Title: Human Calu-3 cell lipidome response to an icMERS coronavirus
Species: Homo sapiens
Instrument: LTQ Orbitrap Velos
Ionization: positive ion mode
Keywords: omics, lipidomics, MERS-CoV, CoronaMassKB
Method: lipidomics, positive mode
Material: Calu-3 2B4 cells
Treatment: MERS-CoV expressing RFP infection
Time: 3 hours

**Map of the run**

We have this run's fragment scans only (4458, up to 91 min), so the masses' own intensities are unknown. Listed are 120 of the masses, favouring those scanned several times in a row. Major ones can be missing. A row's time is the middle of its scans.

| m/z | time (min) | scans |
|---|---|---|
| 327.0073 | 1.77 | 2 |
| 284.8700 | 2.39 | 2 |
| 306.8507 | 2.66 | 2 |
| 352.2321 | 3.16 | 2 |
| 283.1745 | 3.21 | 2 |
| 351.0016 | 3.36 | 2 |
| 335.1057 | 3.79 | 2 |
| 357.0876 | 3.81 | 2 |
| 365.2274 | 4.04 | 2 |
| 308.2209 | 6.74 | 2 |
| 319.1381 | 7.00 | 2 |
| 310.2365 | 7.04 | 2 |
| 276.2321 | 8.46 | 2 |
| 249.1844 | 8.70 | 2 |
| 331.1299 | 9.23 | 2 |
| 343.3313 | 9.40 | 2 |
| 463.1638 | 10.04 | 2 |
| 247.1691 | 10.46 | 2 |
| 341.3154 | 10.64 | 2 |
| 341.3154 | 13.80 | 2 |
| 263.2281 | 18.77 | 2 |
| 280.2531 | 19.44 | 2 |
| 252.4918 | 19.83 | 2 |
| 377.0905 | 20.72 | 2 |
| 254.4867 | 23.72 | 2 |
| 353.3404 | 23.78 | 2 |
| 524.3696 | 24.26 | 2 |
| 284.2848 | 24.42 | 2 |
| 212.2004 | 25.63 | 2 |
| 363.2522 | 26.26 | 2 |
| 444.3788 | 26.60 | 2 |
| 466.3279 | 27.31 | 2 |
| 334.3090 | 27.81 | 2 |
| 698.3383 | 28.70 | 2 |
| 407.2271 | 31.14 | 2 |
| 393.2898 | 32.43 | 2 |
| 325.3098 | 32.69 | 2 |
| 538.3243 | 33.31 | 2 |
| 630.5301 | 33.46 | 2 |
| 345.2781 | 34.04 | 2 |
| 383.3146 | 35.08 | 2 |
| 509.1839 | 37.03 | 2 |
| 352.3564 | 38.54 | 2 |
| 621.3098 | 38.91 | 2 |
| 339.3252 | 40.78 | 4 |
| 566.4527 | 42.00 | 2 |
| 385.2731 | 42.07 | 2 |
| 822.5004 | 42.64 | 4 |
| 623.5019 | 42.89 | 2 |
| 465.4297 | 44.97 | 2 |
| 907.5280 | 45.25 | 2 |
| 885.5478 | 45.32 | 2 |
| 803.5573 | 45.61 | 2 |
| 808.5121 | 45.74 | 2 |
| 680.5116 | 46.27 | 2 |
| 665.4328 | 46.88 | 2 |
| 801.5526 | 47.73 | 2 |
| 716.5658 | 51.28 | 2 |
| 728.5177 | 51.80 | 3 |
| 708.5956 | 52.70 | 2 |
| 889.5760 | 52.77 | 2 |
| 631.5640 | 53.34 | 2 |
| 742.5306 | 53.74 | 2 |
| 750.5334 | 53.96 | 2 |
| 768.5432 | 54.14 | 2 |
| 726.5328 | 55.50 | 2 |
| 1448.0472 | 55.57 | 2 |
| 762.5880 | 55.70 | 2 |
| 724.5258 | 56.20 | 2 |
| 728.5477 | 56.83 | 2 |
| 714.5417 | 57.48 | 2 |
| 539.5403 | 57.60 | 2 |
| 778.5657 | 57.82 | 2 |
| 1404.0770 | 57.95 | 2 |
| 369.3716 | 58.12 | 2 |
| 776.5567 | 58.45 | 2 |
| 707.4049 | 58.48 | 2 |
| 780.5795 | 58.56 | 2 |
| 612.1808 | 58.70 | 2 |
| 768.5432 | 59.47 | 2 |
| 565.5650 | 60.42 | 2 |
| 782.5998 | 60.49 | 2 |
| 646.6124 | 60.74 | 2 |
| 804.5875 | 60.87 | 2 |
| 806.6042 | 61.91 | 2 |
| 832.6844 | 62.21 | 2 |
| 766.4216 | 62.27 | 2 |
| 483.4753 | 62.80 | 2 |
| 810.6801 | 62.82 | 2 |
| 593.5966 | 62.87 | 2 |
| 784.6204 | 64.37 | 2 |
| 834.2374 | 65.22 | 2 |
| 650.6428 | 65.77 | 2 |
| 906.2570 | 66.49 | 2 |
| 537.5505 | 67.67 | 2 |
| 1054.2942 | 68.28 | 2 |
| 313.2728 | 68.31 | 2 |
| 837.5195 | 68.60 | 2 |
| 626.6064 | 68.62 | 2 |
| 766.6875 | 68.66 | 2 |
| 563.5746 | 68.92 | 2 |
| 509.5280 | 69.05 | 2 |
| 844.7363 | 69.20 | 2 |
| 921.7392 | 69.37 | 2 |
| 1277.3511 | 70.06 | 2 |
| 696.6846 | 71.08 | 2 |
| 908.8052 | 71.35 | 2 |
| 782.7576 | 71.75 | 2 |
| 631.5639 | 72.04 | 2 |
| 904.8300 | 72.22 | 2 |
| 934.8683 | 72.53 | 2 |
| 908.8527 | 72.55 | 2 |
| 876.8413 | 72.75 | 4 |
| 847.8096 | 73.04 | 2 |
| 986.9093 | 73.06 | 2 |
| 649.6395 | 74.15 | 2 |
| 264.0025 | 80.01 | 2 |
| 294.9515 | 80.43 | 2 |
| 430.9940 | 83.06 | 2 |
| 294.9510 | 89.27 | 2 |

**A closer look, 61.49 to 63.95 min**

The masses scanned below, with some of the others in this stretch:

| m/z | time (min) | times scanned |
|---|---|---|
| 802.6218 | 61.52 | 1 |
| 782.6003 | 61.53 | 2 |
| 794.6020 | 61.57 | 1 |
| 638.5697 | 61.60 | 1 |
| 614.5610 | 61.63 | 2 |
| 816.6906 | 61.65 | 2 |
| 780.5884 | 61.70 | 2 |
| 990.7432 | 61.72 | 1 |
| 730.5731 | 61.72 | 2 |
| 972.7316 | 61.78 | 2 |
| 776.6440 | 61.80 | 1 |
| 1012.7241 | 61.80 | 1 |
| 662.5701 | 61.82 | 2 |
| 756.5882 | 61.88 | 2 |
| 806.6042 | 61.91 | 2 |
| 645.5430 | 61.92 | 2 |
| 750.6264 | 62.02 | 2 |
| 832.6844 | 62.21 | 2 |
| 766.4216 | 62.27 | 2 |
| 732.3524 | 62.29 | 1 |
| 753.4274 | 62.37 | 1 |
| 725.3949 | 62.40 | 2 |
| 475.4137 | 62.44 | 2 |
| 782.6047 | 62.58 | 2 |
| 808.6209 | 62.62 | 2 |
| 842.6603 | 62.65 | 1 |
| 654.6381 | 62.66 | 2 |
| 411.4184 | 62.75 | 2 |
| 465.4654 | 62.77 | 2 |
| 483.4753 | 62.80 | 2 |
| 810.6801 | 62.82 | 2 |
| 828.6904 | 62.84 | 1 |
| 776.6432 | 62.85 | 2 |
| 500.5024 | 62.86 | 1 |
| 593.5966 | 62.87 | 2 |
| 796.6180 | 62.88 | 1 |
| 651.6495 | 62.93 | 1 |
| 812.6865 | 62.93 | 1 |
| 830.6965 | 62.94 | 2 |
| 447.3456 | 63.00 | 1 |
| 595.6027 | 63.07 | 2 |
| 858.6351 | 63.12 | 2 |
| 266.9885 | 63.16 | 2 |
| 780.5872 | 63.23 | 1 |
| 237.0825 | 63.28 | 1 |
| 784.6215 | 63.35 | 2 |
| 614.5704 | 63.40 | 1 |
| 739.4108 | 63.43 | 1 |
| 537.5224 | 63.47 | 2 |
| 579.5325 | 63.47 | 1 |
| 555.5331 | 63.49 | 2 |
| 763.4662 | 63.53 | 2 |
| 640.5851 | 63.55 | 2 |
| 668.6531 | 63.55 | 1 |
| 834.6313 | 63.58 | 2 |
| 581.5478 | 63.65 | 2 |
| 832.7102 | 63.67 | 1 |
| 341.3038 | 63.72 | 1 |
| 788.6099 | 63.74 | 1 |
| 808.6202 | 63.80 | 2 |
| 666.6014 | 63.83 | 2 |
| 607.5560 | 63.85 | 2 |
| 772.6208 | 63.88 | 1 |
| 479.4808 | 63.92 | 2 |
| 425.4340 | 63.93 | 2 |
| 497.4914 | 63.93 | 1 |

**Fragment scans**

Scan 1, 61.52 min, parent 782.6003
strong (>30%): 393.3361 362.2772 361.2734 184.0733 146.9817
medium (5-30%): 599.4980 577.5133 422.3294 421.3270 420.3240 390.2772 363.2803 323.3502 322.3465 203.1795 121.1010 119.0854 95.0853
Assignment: Fragments with one fitting formula: 121.1010 C9H13+, 119.0854 C9H11+, 95.0853 C7H11+. No confident formula. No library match.

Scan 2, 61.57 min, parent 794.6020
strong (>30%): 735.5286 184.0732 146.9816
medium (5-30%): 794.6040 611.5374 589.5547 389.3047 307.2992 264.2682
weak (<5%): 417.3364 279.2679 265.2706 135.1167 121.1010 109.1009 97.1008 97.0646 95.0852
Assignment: A weak lead: PC O-36:2, C44H86NO7P, [M+Na]+.
Annotated peaks: 794.6040: C44H86NNaO7P+ (precursor); 735.5286: C41H77NaO7P+ (loss of C3H9N); 389.3047: C25H41O3+; 307.2992: C21H39O+; 279.2679: C19H35O+; 264.2682: C18H34N+; 146.9816: C2H5NaO4P+; 135.1167: C10H15+; 121.1010: C9H13+; 95.0852: C7H11+

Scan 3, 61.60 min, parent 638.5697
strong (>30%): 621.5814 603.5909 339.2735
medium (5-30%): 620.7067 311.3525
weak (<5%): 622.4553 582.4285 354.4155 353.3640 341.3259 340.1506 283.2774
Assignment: Tentative composition C39H76NO5+. This scan alone may not settle the call. Much of the strong signal is not assigned to this ion.

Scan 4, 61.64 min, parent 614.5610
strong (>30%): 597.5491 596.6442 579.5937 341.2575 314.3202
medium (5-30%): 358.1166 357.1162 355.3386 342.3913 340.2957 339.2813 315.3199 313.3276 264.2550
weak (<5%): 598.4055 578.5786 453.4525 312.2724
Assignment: Reads as inorganic or metal-containing ion. This scan alone may not settle the call.

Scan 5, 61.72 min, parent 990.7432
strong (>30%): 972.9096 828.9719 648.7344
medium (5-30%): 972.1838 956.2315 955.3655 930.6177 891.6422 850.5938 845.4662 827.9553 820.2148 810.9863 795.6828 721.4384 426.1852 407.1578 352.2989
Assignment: Tentative composition C54H104NO14+. Another ion of the same compound would help confirm this.

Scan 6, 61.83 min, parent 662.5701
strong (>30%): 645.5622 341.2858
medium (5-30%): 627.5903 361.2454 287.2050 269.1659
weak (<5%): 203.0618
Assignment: Tentative composition C41H76NO5+. This scan alone may not settle the call. Much of the strong signal is not assigned to this ion.

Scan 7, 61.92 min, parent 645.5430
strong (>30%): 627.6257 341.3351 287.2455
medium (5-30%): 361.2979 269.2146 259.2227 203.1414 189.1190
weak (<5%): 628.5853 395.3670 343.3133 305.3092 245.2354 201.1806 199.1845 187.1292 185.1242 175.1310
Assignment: Tentative composition C41H73O5+. This scan alone may not settle the call. Much of the strong signal is not assigned to this ion.

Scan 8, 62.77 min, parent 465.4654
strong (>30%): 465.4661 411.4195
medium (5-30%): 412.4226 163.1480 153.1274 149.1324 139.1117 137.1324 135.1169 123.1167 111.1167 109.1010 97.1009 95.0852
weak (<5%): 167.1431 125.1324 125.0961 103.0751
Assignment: Tentative composition C31H61O2+. Another ion of the same compound would help confirm this.
Annotated peaks: 465.4661: C31H61O2+ (precursor); 411.4195: C27H55O2+ (loss of C4H6); 167.1431: C11H19O+; 163.1480: C12H19+; 153.1274: C10H17O+; 149.1324: C11H17+; 139.1117: C9H15O+; 137.1324: C10H17+; 135.1169: C10H15+; 125.1324: C9H17+; 125.0961: C8H13O+; 123.1167: C9H15+; 111.1167: C8H15+; 109.1010: C8H13+; 103.0751: C5H11O2+; 97.1009: C7H13+; 95.0852: C7H11+

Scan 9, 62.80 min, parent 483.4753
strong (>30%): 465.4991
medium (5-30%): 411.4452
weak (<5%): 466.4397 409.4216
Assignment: Ion formula C31H63O3+; adduct and structure open. This scan alone may not settle the call. Much of the strong signal is not assigned to this ion.

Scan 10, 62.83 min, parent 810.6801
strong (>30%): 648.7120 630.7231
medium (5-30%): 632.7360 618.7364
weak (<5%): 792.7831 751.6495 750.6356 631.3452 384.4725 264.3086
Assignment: Tentative composition C48H92NO8+. Much of the strong signal is not assigned to this ion.

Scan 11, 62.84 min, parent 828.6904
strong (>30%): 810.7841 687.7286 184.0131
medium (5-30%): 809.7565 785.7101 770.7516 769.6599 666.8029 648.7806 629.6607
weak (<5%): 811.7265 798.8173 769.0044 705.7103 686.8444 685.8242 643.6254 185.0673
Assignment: Tentative composition C48H94NO9+. This scan alone may not settle the call. Much of the strong signal is not assigned to this ion.

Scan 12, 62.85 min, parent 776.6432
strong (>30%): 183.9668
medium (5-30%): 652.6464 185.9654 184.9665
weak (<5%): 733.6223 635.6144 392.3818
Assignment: Tentative composition C44H89NO7P+. What was isolated is the M+2 isotope of that ion.

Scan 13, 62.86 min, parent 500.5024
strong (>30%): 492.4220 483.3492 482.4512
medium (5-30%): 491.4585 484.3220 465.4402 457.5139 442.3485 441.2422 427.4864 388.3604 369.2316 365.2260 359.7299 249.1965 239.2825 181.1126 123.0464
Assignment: Tentative composition C31H66NO3+. This scan alone may not settle the call.

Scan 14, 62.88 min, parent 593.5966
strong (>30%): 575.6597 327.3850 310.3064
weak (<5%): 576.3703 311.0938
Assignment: Tentative composition C38H77N2O2+. This scan alone may not settle the call.

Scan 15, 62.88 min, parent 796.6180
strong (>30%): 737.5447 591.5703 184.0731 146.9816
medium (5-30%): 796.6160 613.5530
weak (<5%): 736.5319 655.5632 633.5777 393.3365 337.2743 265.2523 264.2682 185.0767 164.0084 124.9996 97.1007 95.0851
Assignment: Tentative composition C44H88NNaO7P+. Likely class: Glycerophospholipids.
Annotated peaks: 796.6160: C44H88NNaO7P+ (precursor); 737.5447: C41H79NaO7P+ (loss of C3H9N); 146.9816: C2H5NaO4P+

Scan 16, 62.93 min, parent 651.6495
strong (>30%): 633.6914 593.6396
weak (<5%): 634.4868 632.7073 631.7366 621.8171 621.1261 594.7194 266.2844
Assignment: Reads as inorganic or metal-containing ion.

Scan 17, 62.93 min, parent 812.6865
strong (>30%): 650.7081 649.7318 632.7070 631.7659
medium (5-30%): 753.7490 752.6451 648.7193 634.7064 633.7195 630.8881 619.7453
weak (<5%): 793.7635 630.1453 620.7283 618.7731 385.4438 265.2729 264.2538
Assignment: Tentative composition C48H95NO6P+. Another ion of the same compound would help confirm this. Much of the strong signal is not assigned to this ion.

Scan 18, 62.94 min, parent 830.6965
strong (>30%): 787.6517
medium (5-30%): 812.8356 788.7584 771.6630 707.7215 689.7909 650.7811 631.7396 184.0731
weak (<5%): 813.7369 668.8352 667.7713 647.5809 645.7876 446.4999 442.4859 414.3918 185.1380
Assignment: Tentative composition C48H97NO7P+.

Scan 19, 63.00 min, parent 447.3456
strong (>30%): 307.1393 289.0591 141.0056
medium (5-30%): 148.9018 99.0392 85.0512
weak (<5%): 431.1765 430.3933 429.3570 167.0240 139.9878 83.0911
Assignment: Tentative composition C28H47O4+. This scan alone may not settle the call. Much of the strong signal is not assigned to this ion.

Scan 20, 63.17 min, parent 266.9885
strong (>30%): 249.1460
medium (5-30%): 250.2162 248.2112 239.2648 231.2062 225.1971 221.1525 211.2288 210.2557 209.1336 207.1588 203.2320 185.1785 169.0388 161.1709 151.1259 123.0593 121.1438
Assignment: Reads as inorganic or metal-containing ion. This scan alone may not settle the call.

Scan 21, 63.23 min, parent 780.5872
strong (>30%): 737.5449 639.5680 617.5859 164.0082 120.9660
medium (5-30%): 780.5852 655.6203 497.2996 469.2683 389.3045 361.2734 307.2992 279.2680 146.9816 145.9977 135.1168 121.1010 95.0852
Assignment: Losses from the precursor: C2H8NO4P to 639.5680. Fragments with one fitting formula: 135.1168 C10H15+, 121.1010 C9H13+, 95.0852 C7H11+. No confident formula. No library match.

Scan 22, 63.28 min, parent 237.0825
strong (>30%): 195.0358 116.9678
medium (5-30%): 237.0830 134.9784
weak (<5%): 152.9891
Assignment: Reads as inorganic or metal-containing ion.

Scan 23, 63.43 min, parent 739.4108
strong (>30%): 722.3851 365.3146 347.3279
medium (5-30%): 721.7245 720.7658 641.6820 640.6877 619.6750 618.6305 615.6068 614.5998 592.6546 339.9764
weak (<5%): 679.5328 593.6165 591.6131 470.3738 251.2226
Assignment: Losses from the precursor: NH3 to 722.3851. Tentative formulas, best first: C36H59N4O12+ 0.53. Under C36H59N4O12+: assigned product ions: 722.3851 C36H56N3O12+, 365.3146 C22H41N2O2+, 347.3279 C19H43N2O3+. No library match.

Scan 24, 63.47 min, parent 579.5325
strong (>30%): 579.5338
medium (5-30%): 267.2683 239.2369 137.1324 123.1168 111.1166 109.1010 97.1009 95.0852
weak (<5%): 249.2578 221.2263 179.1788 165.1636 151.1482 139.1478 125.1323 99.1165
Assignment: Ion formula C37H71O4+; adduct and structure open. Likely class: Glycerolipids.
Annotated peaks: 579.5338: C37H71O4+ (precursor); 267.2683: C18H35O+; 249.2578: C18H33+; 239.2369: C16H31O+; 221.2263: C16H29+; 165.1636: C12H21+; 151.1482: C11H19+; 137.1324: C10H17+; 125.1323: C9H17+; 123.1168: C9H15+; 111.1166: C8H15+; 109.1010: C8H13+; 97.1009: C7H13+; 95.0852: C7H11+

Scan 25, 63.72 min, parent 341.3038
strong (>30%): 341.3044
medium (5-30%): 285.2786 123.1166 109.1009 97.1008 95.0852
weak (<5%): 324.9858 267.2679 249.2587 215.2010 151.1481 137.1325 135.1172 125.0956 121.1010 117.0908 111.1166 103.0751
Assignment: Ion formula C21H41O3+; adduct and structure open. Possibly formed in the source.
Annotated peaks: 341.3044: C21H41O3+ (precursor); 285.2786: C18H37O2+ (loss of C3H4O); 267.2679: C18H35O+ (loss of C3H6O2); 215.2010: C13H27O2+; 151.1481: C11H19+; 137.1325: C10H17+; 135.1172: C10H15+; 125.0956: C8H13O+; 123.1166: C9H15+; 121.1010: C9H13+; 117.0908: C6H13O2+; 111.1166: C8H15+; 109.1009: C8H13+; 103.0751: C5H11O2+; 97.1008: C7H13+; 95.0852: C7H11+

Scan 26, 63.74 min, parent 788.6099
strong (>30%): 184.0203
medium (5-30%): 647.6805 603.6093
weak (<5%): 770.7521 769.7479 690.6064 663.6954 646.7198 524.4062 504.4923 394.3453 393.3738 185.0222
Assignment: Tentative composition C44H87NO8P+.

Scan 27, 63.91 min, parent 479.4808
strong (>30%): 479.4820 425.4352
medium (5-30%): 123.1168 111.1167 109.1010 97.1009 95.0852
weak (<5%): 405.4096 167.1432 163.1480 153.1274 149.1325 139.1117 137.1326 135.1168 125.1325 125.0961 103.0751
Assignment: Tentative composition C32H63O2+.
Annotated peaks: 479.4820: C32H63O2+ (precursor); 425.4352: C28H57O2+ (loss of C4H6); 405.4096: C28H53O+ (loss of C4H10O); 167.1432: C11H19O+; 163.1480: C12H19+; 153.1274: C10H17O+; 149.1325: C11H17+; 139.1117: C9H15O+; 137.1326: C10H17+; 135.1168: C10H15+; 125.1325: C9H17+; 125.0961: C8H13O+; 123.1168: C9H15+; 111.1167: C8H15+; 109.1010: C8H13+; 103.0751: C5H11O2+; 97.1009: C7H13+; 95.0852: C7H11+

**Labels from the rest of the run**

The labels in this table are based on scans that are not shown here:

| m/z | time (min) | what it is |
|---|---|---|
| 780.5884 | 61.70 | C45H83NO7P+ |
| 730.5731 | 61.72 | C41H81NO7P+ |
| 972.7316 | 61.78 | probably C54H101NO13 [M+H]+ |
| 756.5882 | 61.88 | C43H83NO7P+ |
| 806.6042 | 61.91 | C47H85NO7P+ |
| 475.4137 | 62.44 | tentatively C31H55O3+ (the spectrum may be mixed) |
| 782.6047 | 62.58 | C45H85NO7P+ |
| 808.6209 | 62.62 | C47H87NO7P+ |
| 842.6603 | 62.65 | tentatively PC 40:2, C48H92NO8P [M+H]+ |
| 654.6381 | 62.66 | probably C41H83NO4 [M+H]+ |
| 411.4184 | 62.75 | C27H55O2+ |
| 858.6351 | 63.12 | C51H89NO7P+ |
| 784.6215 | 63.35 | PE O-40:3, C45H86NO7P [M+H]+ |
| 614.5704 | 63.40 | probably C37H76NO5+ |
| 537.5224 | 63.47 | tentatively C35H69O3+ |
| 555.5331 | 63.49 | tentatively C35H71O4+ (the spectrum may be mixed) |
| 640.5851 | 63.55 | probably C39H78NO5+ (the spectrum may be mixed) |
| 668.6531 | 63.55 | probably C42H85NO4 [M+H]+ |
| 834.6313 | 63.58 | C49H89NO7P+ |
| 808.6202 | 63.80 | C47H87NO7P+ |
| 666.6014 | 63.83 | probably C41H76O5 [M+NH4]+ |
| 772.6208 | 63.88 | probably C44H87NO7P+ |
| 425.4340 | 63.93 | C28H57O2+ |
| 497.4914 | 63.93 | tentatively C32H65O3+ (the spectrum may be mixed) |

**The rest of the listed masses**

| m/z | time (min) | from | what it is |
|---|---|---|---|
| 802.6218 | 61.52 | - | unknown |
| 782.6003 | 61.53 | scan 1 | unknown |
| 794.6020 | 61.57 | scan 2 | tentatively PC O-36:2, C44H86NO7P [M+Na]+ |
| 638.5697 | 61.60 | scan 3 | tentatively C39H76NO5+ (the spectrum may be mixed) |
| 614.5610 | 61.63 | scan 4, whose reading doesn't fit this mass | unknown |
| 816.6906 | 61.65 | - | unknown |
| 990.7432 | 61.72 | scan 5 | tentatively C54H104NO14+ |
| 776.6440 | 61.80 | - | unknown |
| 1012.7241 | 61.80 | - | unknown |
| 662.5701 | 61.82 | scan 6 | tentatively C41H76NO5+ (the spectrum may be mixed) |
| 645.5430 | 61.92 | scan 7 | tentatively C41H73O5+ (the spectrum may be mixed) |
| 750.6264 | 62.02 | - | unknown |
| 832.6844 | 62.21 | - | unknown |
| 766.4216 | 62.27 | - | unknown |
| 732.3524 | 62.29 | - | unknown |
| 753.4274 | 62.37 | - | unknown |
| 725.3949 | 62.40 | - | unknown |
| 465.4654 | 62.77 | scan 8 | tentatively C31H61O2+ |
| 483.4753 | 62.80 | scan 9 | probably C31H63O3+ (the spectrum may be mixed) |
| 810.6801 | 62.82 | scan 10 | tentatively C48H92NO8+ (the spectrum may be mixed) |
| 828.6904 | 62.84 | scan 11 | tentatively C48H94NO9+ (the spectrum may be mixed) |
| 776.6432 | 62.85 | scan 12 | perhaps an isotope peak of C44H89NO7P+ |
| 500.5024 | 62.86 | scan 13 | tentatively C31H66NO3+ |
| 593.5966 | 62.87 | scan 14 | tentatively C38H77N2O2+ |
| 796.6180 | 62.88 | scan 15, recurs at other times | tentatively C44H88NNaO7P+ (perhaps background, or a peak's tail) |
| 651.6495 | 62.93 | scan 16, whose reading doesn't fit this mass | unknown |
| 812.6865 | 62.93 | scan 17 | tentatively C48H95NO6P+ (the spectrum may be mixed) |
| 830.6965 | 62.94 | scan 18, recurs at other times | tentatively C48H97NO7P+ (perhaps background, or a peak's tail) |
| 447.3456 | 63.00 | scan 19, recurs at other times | tentatively C28H47O4+ (the spectrum may be mixed) (perhaps background, or a peak's tail) |
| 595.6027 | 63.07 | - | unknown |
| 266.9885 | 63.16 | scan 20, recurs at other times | probably an inorganic or metal-containing ion (perhaps background, or a peak's tail) |
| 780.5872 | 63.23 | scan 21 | unknown |
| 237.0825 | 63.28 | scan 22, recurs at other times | probably an inorganic or metal-containing ion (perhaps background, or a peak's tail) |
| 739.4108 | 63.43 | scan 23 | unknown |
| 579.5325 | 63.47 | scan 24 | C37H71O4+ |
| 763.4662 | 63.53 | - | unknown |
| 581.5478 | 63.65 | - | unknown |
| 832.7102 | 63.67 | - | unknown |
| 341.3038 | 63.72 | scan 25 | C21H41O3+ |
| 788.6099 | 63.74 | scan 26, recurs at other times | tentatively C44H87NO8P+ (perhaps background, or a peak's tail) |
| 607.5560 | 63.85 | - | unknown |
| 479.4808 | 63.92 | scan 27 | tentatively C32H63O2+ |